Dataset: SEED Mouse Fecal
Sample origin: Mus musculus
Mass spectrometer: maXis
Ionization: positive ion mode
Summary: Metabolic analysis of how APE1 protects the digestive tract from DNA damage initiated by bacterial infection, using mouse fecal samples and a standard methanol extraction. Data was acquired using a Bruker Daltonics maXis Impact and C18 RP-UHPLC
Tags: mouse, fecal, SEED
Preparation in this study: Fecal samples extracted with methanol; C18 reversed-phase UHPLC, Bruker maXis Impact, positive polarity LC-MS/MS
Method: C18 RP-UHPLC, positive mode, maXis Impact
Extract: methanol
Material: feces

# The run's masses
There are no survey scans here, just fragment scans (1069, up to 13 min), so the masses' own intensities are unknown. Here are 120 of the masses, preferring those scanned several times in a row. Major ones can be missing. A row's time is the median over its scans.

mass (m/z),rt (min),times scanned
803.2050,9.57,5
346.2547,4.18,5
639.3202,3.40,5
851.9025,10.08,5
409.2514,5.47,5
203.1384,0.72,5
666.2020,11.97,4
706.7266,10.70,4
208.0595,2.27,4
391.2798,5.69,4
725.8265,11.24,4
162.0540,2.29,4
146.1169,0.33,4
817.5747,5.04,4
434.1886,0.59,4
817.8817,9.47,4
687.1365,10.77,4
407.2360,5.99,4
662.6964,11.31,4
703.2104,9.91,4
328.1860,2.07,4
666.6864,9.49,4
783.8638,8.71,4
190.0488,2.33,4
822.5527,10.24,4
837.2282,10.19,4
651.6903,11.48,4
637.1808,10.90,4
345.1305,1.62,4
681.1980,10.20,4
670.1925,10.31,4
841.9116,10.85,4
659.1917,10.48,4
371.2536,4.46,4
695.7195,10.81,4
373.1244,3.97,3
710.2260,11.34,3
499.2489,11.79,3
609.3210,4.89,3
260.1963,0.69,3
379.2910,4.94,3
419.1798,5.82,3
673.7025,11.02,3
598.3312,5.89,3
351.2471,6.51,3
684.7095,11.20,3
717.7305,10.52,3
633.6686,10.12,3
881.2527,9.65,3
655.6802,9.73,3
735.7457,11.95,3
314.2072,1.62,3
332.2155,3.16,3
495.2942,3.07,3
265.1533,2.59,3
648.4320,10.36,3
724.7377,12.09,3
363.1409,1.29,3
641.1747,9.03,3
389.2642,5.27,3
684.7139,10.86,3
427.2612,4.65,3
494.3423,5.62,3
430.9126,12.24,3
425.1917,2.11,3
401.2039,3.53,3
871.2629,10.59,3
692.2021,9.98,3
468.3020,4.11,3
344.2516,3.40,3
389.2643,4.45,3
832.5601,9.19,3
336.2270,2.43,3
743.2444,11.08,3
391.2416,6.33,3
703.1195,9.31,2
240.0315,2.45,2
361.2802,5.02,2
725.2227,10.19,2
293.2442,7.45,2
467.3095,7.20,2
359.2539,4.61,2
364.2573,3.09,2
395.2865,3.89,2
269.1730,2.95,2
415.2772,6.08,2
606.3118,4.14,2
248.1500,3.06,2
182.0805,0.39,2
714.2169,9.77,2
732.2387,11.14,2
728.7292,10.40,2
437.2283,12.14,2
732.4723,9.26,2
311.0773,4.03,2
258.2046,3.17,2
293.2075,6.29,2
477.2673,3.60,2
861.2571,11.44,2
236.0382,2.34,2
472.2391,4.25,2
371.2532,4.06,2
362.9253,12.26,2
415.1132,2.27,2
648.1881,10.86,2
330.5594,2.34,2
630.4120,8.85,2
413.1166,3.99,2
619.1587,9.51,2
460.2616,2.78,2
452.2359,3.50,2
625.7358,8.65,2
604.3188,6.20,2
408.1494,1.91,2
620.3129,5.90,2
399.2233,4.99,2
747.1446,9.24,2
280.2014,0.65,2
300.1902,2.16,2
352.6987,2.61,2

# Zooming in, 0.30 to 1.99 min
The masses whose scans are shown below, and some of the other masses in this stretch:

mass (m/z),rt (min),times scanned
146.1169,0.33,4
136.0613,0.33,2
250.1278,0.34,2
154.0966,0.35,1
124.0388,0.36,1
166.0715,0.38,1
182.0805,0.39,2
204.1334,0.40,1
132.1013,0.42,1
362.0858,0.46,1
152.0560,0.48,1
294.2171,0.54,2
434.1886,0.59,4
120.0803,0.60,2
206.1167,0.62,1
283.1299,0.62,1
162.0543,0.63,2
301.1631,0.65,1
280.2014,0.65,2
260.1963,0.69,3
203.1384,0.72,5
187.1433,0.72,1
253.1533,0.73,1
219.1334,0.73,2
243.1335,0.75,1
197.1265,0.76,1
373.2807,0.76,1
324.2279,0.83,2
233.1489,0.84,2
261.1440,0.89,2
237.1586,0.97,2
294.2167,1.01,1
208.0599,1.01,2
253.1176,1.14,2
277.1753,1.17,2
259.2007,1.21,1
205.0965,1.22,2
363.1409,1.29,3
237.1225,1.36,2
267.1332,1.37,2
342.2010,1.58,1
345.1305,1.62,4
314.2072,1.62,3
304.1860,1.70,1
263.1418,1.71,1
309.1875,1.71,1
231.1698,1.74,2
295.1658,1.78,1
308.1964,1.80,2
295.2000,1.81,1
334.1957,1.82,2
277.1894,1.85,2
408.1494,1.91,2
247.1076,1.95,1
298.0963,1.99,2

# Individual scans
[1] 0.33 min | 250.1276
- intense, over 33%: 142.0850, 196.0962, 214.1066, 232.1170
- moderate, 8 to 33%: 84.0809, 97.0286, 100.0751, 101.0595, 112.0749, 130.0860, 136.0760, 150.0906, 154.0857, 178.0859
Likely formula C10H19NO6 ([M+H]+, ion C10H20NO6+).
Peaks:
84.0809 C5H10N+
97.0286 C5H5O2+
100.0751 C5H10NO+
101.0595 C5H9O2+
112.0749 C6H10NO+
130.0860 C6H12NO2+
136.0760 C8H10NO+
142.0850 C7H12NO2+
150.0906 C9H12NO+
154.0857 C8H12NO2+
178.0859 C10H12NO2+
196.0962 C10H14NO3+ (loss of 3 H2O)
214.1066 C10H16NO4+ (loss of 2 H2O)
232.1170 C10H18NO5+ (loss of H2O)
Structure candidates for C10H19NO6 [M+H]+, most likely first:
O=C(O)CCCCNCC1(O)OCC(O)C1O 15%
O=C(O)CCCCNCC(=O)C(O)C(O)CO (in silico) 8%
not listed 77%

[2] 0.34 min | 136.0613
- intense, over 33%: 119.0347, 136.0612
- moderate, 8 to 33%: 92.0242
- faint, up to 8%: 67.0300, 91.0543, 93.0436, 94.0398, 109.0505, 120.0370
Level 2: Adenine | C5H5N5 | [M+H]+ | n1cnc2[nH]cnc2c1N. Compound class: Organoheterocyclic compounds / Imidazopyrimidines.
Peaks:
67.0300 C3H3N2+ (loss of C2H3N3)
92.0242 C4H2N3+ (loss of CH4N2)
94.0398 C4H4N3+ (loss of CH2N2)
109.0505 C4H5N4+ (loss of HCN)
119.0347 C5H3N4+ (loss of NH3)
136.0612 precursor

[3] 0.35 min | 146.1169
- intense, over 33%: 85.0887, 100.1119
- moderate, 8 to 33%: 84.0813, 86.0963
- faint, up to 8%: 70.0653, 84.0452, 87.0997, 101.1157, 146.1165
Ion formula C7H16NO2+; adduct and structure open. Likely class: Carboxylic acids and derivatives.
Peaks:
70.0653 C4H8N+ (loss of C3H8O2)
84.0813 C5H10N+ (loss of C2H6O2)
86.0963 C5H12N+ (loss of C2H4O2)
100.1119 C6H14N+ (loss of CH2O2)
146.1165 precursor

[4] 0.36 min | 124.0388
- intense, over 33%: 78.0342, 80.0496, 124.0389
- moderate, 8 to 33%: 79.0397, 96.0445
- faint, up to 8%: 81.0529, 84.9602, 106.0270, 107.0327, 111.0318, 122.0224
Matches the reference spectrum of nicotinic acid. Formula C6H5NO2, ion [M+H]+, structure O=C(O)c1cccnc1. Class: Organoheterocyclic compounds > Pyridines and derivatives.
Peaks:
78.0342 C5H4N+ (loss of CH2O2)
80.0496 C5H6N+ (loss of CO2)
96.0445 C5H6NO+ (loss of CO)
106.0270 C6H4NO+ (loss of H2O)
124.0389 precursor

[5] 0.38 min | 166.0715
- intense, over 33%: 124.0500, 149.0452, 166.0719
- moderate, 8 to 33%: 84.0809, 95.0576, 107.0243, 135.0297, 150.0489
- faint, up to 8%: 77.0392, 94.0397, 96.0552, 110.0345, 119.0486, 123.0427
Likely formula C6H7N5O ([M+H]+, ion C6H8N5O+). Likely class: Imidazopyrimidines.
Peaks:
94.0397 C4H4N3+ (loss of C2H4N2O)
96.0552 C4H6N3+ (loss of C2H2N2O)
107.0243 C5H3N2O+ (loss of CH5N3)
110.0345 C4H4N3O+ (loss of C2H4N2)
124.0500 C5H6N3O+ (loss of CH2N2)
135.0297 C5H3N4O+ (loss of CH5N)
149.0452 C6H5N4O+ (loss of NH3)
166.0719 precursor
Structure candidates for C6H7N5O [M+H]+, most likely first:
7-MeG, Cn1cnc2nc(N)nc(O)c21 13%
1-Methylguanine, Cn1c(N)nc2nc[nH]c2c1=O 9%
not listed 78%

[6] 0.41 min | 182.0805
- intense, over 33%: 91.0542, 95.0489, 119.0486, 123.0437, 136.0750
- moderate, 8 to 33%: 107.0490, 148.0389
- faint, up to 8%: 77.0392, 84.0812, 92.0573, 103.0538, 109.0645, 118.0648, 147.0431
Tyrosine, C9H11NO3, [M+H]+, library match (level 2). SMILES NC(Cc1ccc(O)cc1)C(=O)O.
Peaks:
77.0392 C6H5+ phenyl
91.0542 C7H7+ benzyl/tropylium
95.0489 C6H7O+ (*c1ccc(O)cc1)
103.0538 C8H7+ (loss of CH5NO3)
107.0490 C7H7O+ hydroxybenzyl
109.0645 C7H9O+ (*Cc1ccc(O)cc1)
118.0648 C8H8N+ (loss of CH2O2 + H2O)
119.0486 C8H7O+ (loss of CH5NO2)
123.0437 C7H7O2+ (loss of C2H5NO)
136.0750 C8H10NO+ tyrosine immonium
147.0431 C9H7O2+ (loss of H2O + NH3)

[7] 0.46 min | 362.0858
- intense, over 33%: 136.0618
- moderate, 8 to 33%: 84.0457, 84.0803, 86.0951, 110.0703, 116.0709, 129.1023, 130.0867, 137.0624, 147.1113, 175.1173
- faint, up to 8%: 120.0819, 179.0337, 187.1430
Low-mass fragments fit 116.0709 C5H10NO2+, 86.0951 C5H12N+, 84.0803 C5H10N+. No confident formula. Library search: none.

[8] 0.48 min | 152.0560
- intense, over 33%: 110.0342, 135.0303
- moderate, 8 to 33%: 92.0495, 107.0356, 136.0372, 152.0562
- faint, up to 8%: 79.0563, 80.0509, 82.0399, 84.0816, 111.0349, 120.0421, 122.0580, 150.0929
Ion formula C5H6N5O+; adduct and structure open. Likely class: Imidazopyrimidines.
Peaks:
82.0399 C3H4N3+ (loss of C2H2N2O)
107.0356 C4H3N4+ (loss of CH3NO)
110.0342 C4H4N3O+ (loss of CH2N2)
135.0303 C5H3N4O+ (loss of NH3)
152.0562 precursor

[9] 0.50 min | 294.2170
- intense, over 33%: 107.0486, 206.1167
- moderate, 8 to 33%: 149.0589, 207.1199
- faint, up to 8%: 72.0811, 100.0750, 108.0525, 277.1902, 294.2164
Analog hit: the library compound | NCCCCNCCCNC(=O)C=Cc1ccccc1 | [M+H]+ | delta +18.0106 | +H2O. 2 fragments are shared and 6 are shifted. Ion formula C16H28N3O2+. Treat the relationship as a lead only.
Peaks:
72.0811 C4H10N+
149.0589 C9H9O2+
206.1167 C12H16NO2+ (loss of C4H12N2)
277.1902 C16H25N2O2+ (loss of NH3)
294.2164 precursor

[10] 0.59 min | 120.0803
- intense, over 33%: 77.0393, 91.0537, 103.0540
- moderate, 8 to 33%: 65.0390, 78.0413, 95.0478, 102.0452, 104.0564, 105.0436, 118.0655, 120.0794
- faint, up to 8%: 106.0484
Ion formula C8H10N+; adduct and structure open.
Peaks:
65.0390 C5H5+ (loss of C3H5N)
77.0393 C6H5+ (loss of C2H5N)
91.0537 C7H7+ (loss of CH3N)
103.0540 C8H7+ (loss of NH3)
120.0794 precursor

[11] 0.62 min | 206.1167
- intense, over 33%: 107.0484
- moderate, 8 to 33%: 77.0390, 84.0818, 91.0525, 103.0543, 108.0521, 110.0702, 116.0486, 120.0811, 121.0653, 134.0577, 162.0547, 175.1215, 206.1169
Likely formula C12H15NO2 ([M+H]+, ion C12H16NO2+).
Peaks:
77.0390 C6H5+
84.0818 C5H10N+
91.0525 C7H7+
103.0543 C8H7+
107.0484 C7H7O+ (loss of C5H9NO)
116.0486 C8H6N+ (loss of C4H10O2)
120.0811 C8H10N+ (loss of C4H6O2)
121.0653 C8H9O+ (loss of C4H7NO)
134.0577 C8H8NO+ (loss of C4H8O)
162.0547 C9H8NO2+ (loss of C3H8)
206.1169 precursor

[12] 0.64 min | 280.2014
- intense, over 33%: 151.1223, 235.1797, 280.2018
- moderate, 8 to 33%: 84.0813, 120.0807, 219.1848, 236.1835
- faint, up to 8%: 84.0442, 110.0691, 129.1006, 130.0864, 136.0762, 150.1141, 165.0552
Ion formula C15H26N3O2+; adduct and structure open.
Peaks:
84.0813 C5H10N+
110.0691 C5H8N3+
120.0807 C8H10N+
129.1006 C6H13N2O+
130.0864 C6H12NO2+
136.0762 C8H10NO+
151.1223 C9H15N2+
219.1848 C14H23N2+ (loss of CH3NO2)
235.1797 C14H23N2O+ (loss of CH3NO)
280.2018 precursor

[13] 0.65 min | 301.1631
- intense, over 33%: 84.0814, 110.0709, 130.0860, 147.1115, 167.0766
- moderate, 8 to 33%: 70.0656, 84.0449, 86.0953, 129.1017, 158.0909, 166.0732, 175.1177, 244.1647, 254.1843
Low-mass fragments fit 86.0953 C5H12N+, 84.0814 C5H10N+, 84.0449 C4H6NO+, 70.0656 C4H8N+. No confident formula. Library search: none.

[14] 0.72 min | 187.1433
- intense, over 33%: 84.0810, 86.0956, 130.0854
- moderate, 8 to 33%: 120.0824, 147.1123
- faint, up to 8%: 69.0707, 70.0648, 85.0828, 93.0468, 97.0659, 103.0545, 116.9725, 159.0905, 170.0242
Ion formula C9H19N2O2+; adduct and structure open.
Peaks:
69.0707 C5H9+
70.0648 C4H8N+
84.0810 C5H10N+
86.0956 C5H12N+
97.0659 C6H9O+ (loss of C3H10N2O)
130.0854 C6H12NO2+ (loss of C3H7N)
147.1123 C6H15N2O2+ (loss of C3H4)

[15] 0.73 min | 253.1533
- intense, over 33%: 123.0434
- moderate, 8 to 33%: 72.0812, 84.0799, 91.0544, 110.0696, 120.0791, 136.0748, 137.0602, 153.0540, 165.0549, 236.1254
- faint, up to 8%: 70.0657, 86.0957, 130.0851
Tentatively N-(4-aminobutyl)-3-(3,4-dihydroxyphenyl)propanimidic acid, NCCCCNC(=O)CCc1ccc(O)c(O)c1 (C13H20N2O3, [M+H]+). This scan alone may not settle the call.
Peaks:
70.0657 C4H8N+
72.0812 C4H10N+
84.0799 C5H10N+
86.0957 C5H12N+
91.0544 C7H7+
120.0791 C8H10N+
123.0434 C7H7O2+
130.0851 C6H12NO2+
136.0748 C8H10NO+
137.0602 C8H9O2+
153.0540 C8H9O3+
165.0549 C9H9O3+ (loss of C4H12N2)
236.1254 C13H18NO3+ (loss of NH3)
Structure candidates for C13H20N2O3 [M+H]+, most likely first:
N-(4-aminobutyl)-3-(3,4-dihydroxyphenyl)propanimidic acid, NCCCCNC(=O)CCc1ccc(O)c(O)c1 62%
not listed 38%

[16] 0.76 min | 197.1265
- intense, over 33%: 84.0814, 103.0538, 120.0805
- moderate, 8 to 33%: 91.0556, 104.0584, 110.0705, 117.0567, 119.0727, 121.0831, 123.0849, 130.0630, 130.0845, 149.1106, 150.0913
Ion formula C10H17N2O2+; adduct and structure open. This scan alone may not settle the call.
Peaks:
84.0814 C5H10N+
103.0538 C8H7+
120.0805 C8H10N+ (loss of C2H7NO2)
130.0630 C9H8N+
130.0845 C6H12NO2+ (loss of C4H5N)
150.0913 C9H12NO+ (loss of CH5NO)
Structure candidates for C10H13NO2 [M+NH4]+, most likely first:
Methyl l-phenylalaninate, COC(=O)C(N)Cc1ccccc1 34%
N-(2-hydroxy-2-phenylethyl)acetamide, CC(=O)NCC(O)c1ccccc1 3%
not listed 63%

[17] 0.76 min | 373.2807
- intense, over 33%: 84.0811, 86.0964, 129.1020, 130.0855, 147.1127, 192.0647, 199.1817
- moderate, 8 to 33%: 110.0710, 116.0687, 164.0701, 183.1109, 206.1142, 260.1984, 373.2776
Formula C18H36N4O4, ion [M+H]+. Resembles isoleucylisoleucyllysine (CCC(C)C(N)C(=O)NC(C(=O)NC(CCCCN)C(=O)O)C(C)CC) but not peak for peak; possibly an isomer.
Peaks:
84.0811 C5H10N+
86.0964 C5H12N+
110.0710 C5H8N3+
129.1020 C6H13N2O+
130.0855 C6H12NO2+
147.1127 C6H15N2O2+
164.0701 C9H10NO2+
183.1109 C9H15N2O2+
260.1984 C17H26NO+
373.2776 precursor

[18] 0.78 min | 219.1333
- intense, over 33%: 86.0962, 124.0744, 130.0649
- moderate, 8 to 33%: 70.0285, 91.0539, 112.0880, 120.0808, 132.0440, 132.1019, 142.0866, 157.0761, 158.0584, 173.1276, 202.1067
Likely formula C9H18N2O4 ([M+H]+, ion C9H19N2O4+). Likely class: Carboxylic acids and derivatives.
Peaks:
70.0285 C3H4NO+
86.0962 C5H12N+
91.0539 C7H7+
120.0808 C8H10N+
124.0744 C7H10NO+
130.0649 C9H8N+
132.1019 C6H14NO2+ (loss of C3H5NO2)
142.0866 C7H12NO2+ (loss of C2H7NO2)
173.1276 C8H17N2O2+ (loss of CH2O2)
202.1067 C9H16NO4+ (loss of NH3)

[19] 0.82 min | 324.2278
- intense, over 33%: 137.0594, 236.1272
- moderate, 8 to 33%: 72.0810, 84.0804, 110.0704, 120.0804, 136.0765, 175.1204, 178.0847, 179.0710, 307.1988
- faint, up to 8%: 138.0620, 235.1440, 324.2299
Likely formula C17H29N3O3 ([M+H]+, ion C17H30N3O3+). This scan alone may not settle the call.
Peaks:
72.0810 C4H10N+
84.0804 C5H10N+
110.0704 C5H8N3+
120.0804 C8H10N+
136.0765 C8H10NO+
137.0594 C8H9O2+
175.1204 C11H15N2+
178.0847 C10H12NO2+
179.0710 C10H11O3+
235.1440 C13H19N2O2+ (loss of C4H11NO)
236.1272 C13H18NO3+ (loss of C4H12N2)
307.1988 C17H27N2O3+ (loss of NH3)
324.2299 precursor
Structure candidates for C17H29N3O3 [M+H]+, most likely first:
COc1cc(CCC(=O)NCCCNCCCCN)ccc1O (in silico) 15%
not listed 85%

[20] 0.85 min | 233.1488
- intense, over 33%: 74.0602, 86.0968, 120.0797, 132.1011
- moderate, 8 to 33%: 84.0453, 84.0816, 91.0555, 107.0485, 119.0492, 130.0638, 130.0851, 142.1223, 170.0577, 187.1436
Likely formula C10H20N2O4 ([M+H]+, ion C10H21N2O4+). Likely class: Carboxylic acids and derivatives.
Peaks:
74.0602 C3H8NO+
84.0453 C4H6NO+
84.0816 C5H10N+
86.0968 C5H12N+
107.0485 C7H7O+
119.0492 C8H7O+
120.0797 C8H10N+
130.0638 C9H8N+
130.0851 C6H12NO2+
132.1011 C6H14NO2+
142.1223 C8H16NO+ (loss of C2H5NO3)
187.1436 C9H19N2O2+ (loss of CH2O2)
Structure candidates for C10H20N2O4 [M+H]+, most likely first:
Thr-Ile, CCC(C)C(NC(=O)C(N)C(C)O)C(=O)O 18%
Threonylleucine, CC(C)CC(NC(=O)C(N)C(C)O)C(=O)O 6%
not listed 76%

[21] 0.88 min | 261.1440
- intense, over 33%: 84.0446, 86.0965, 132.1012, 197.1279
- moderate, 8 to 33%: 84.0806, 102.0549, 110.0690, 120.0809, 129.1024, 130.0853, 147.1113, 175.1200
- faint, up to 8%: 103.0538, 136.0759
Likely formula C11H20N2O5 ([M+H]+, ion C11H21N2O5+). Likely class: Carboxylic acids and derivatives.
Peaks:
84.0446 C4H6NO+
84.0806 C5H10N+
86.0965 C5H12N+
102.0549 C4H8NO2+
103.0538 C8H7+
120.0809 C8H10N+
129.1024 C6H13N2O+
130.0853 C6H12NO2+
132.1012 C6H14NO2+
136.0759 C8H10NO+
147.1113 C6H15N2O2+
197.1279 C10H17N2O2+ (loss of CH2O2 + H2O)
Structure candidates for C11H20N2O5 [M+H]+, most likely first:
Glu-Leu, CC(C)CC(NC(=O)C(N)CCC(=O)O)C(=O)O 50%
glutamylisoleucine, CCC(C)C(NC(=O)C(N)CCC(=O)O)C(=O)O 4%
not listed 46%

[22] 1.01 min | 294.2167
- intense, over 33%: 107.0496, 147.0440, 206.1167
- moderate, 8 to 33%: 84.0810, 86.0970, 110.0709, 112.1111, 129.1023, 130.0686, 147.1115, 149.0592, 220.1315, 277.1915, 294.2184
Low-mass fragments fit 112.1111 C7H14N+, 86.0970 C5H12N+, 84.0810 C5H10N+. No confident formula. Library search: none.

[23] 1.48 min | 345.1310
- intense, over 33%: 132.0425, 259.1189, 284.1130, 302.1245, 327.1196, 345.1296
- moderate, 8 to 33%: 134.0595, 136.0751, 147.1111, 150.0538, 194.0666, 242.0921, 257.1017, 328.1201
Losses from the precursor: H2O to 327.1196, HNCO to 302.1245. No confident formula. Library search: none.

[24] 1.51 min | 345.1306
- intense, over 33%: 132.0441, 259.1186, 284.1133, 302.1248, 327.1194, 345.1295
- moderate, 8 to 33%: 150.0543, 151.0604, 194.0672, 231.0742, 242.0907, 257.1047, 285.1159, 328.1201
Losses from the precursor: H2O to 327.1194, HNCO to 302.1248. Candidate ion formulas, none certain: C14H21N2O8+, score 0.38. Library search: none.

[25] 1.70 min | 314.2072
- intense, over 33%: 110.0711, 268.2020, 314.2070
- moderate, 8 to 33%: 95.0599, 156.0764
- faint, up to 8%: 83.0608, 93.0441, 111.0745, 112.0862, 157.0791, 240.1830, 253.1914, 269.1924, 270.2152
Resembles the [M+H]+ spectrum of a known compound (CCCCCC(CC)NC(Cc1cnc[nH]1)C(=O)O, m/z 268.2020); the precursor differs by +CH2O2. 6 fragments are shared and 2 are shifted. So [M+H]+ of C15H27N3O4.
Peaks:
83.0608 C4H7N2+
93.0441 C5H5N2+
95.0599 C5H7N2+
110.0711 C5H8N3+
112.0862 C5H10N3+
156.0764 C6H10N3O2+
268.2020 C14H26N3O2+ (loss of CH2O2)
270.2152 C14H28N3O2+ (loss of CO2)
314.2070 precursor

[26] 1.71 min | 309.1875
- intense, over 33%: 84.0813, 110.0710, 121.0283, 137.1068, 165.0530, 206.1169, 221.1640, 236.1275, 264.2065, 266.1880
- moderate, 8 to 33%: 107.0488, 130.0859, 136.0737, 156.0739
Low-mass fragments fit 84.0813 C5H10N+. No confident formula. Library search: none.

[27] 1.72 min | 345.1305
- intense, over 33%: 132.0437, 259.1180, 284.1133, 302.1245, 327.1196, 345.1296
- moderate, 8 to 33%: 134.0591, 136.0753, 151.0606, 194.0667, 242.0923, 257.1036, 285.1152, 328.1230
Losses from the precursor: H2O to 327.1196, HNCO to 302.1245. No confident formula. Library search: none.

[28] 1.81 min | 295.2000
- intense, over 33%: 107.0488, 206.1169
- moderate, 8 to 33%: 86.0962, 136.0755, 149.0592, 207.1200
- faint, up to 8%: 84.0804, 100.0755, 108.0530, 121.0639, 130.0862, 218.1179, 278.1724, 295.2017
Ion formula probably C16H27N2O3+.
Peaks:
84.0804 C5H10N+
86.0962 C5H12N+
107.0488 C7H7O+
121.0639 C8H9O+
136.0755 C8H10NO+
149.0592 C9H9O2+
206.1169 C12H16NO2+ (loss of C4H11NO)
295.2017 precursor
Structure candidates for C16H26N2O3 [M+H]+, most likely first:
O=C(CCc1ccc(O)cc1)NCCCNCCCCO (in silico) 18%
not listed 82%

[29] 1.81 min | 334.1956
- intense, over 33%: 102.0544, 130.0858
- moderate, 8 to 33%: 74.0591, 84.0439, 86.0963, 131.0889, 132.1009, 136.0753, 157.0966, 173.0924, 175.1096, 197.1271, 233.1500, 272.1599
Low-mass fragments fit 102.0544 C4H8NO2+, 86.0963 C5H12N+, 74.0591 C3H8NO+. No confident formula. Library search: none.

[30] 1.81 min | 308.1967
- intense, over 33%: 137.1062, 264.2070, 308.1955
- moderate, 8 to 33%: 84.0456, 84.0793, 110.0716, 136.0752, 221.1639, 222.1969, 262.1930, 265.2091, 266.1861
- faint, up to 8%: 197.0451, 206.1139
Likely formula C16H25N3O3 ([M+H]+, ion C16H26N3O3+). Likely class: Carboxylic acids and derivatives. This scan alone may not settle the call.
Peaks:
84.0456 C4H6NO+
84.0793 C5H10N+
110.0716 C5H8N3+
136.0752 C8H10NO+
137.1062 C8H13N2+
221.1639 C13H21N2O+ (loss of C3H5NO2)
264.2070 C15H26N3O+ (loss of CO2)
266.1861 C14H24N3O2+ (loss of C2H2O)
308.1955 precursor

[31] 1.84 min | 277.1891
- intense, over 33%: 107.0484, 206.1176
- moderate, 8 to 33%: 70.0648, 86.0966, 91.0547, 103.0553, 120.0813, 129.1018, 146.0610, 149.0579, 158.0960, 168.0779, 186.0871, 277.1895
Ion formula probably C16H25N2O2+. This scan alone may not settle the call.
Peaks:
70.0648 C4H8N+
86.0966 C5H12N+
91.0547 C7H7+
103.0553 C8H7+
107.0484 C7H7O+
120.0813 C8H10N+
129.1018 C6H13N2O+
149.0579 C9H9O2+
158.0960 C11H12N+
206.1176 C12H16NO2+ (loss of C4H9N)
277.1895 precursor
Structure candidates for C16H24N2O2 [M+H]+, most likely first:
O=C(CCc1ccc(O)cc1)NCCCN1CCCC1 (in silico) 13%
not listed 87%

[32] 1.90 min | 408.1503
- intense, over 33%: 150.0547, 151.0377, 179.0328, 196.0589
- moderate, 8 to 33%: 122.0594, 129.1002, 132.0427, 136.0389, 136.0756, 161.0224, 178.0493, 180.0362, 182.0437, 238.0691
Likely formula C16H25NO11 ([M+H]+, ion C16H26NO11+).
Peaks:
122.0594 C7H8NO+
132.0427 C8H6NO+
136.0389 C7H6NO2+
136.0756 C8H10NO+
150.0547 C8H8NO2+
151.0377 C8H7O3+
161.0224 C9H5O3+
178.0493 C9H8NO3+
179.0328 C9H7O4+
182.0437 C8H8NO4+
196.0589 C9H10NO4+
Structure candidates for C16H25NO11 [M+H]+, most likely first:
COC1(C(=O)O)CC(O)C(NC(C)=O)C(C(OC(C)=O)C(O)COC(C)=O)O1 (in silico) 7%
COC1(C(=O)O)CC(OC(C)=O)C(NC(C)=O)C(C(O)C(O)COC(C)=O)O1 3%
not listed 90%

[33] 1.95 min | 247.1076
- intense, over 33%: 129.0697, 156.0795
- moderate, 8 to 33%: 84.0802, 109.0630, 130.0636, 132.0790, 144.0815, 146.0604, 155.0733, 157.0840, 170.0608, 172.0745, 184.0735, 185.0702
Likely formula C13H14N2O3 ([M+H]+, ion C13H15N2O3+).
Peaks:
84.0802 C5H10N+
109.0630 C7H9O+
129.0697 C10H9+
130.0636 C9H8N+
132.0790 C9H10N+
144.0815 C10H10N+
146.0604 C9H8NO+
156.0795 C11H10N+ (loss of C2H5NO3)
170.0608 C11H8NO+ (loss of C2H7NO2)
172.0745 C11H10NO+ (loss of C2H5NO2)
185.0702 C11H9N2O+ (loss of C2H6O2)
Structure candidates for C13H14N2O3 [M+H]+, most likely first:
O=C(O)C1Cc2c([nH]c3ccccc23)C(CO)N1 38%
3-(2-acetyl-1H-indol-3-yl)-2-aminopropanoic acid, CC(=O)c1[nH]c2ccccc2c1CC(N)C(=O)O 4%
3-(3-acetylindol-3-yl)-2-aminopropanoic acid, CC(=O)C1(CC(N)C(=O)O)C=Nc2ccccc21 3%
not listed 55%

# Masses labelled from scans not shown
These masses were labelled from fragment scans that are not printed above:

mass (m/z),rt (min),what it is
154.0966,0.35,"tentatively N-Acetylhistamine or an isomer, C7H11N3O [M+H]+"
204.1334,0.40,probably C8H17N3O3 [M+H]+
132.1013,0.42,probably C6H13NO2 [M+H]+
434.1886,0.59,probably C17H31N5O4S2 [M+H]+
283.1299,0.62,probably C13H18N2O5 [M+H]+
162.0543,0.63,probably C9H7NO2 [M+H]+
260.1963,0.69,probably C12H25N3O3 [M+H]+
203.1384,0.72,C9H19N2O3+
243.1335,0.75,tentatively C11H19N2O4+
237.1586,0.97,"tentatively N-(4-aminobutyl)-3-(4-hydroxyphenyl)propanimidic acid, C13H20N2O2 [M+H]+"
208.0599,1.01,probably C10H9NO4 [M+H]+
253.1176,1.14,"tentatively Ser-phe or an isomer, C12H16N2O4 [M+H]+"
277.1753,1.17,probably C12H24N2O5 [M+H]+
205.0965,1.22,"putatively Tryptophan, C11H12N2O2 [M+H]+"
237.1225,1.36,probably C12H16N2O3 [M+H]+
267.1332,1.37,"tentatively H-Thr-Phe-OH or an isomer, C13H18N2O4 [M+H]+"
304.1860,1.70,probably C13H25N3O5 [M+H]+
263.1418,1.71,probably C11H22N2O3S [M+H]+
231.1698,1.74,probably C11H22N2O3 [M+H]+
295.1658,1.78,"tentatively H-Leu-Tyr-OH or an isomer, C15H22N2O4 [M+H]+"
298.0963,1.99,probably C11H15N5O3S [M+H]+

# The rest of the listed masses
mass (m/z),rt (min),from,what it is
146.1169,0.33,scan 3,C7H16NO2+
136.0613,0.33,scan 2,"putatively Adenine, C5H5N5 [M+H]+"
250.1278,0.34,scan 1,probably C10H19NO6 [M+H]+
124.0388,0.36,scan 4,"putatively nicotinic acid, C6H5NO2 [M+H]+"
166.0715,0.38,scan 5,probably C6H7N5O [M+H]+
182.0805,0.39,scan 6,"putatively Tyrosine, C9H11NO3 [M+H]+"
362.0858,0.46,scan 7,unassigned
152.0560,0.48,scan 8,C5H6N5O+
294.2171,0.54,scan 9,C16H28N3O2+
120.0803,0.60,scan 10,C8H10N+
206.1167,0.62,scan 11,probably C12H15NO2 [M+H]+
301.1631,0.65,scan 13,unassigned
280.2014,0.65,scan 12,C15H26N3O2+
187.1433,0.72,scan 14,C9H19N2O2+
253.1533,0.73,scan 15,"tentatively N-(4-aminobutyl)-3-(3,4-dihydroxyphenyl)propanimidic acid, C13H20N2O3 [M+H]+"
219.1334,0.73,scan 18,probably C9H18N2O4 [M+H]+
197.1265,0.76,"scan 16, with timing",probably [M+H-2H2O]+ of the molecule that gives 233.1489 (C10H20N2O4)
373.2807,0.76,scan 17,"tentatively isoleucylisoleucyllysine or an isomer, C18H36N4O4 [M+H]+"
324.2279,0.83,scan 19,probably C17H29N3O3 [M+H]+
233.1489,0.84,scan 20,probably C10H20N2O4 [M+H]+
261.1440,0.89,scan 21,probably C11H20N2O5 [M+H]+
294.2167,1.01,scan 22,unassigned
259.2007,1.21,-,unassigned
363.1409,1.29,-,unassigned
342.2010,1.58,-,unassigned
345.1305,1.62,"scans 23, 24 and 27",unassigned
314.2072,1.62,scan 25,probably C15H27N3O4 [M+H]+
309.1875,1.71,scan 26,unassigned
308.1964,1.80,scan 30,probably C16H25N3O3 [M+H]+
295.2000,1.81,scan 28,tentatively C16H27N2O3+
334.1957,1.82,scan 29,unassigned
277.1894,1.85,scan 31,tentatively C16H25N2O2+
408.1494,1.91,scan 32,probably C16H25NO11 [M+H]+
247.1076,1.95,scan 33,probably C13H14N2O3 [M+H]+

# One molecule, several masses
- At 0.84 min, 2 masses probably come from one molecule, C10H20N2O4: 233.1489 [M+H]+ and 197.1265 [M+H-2H2O]+.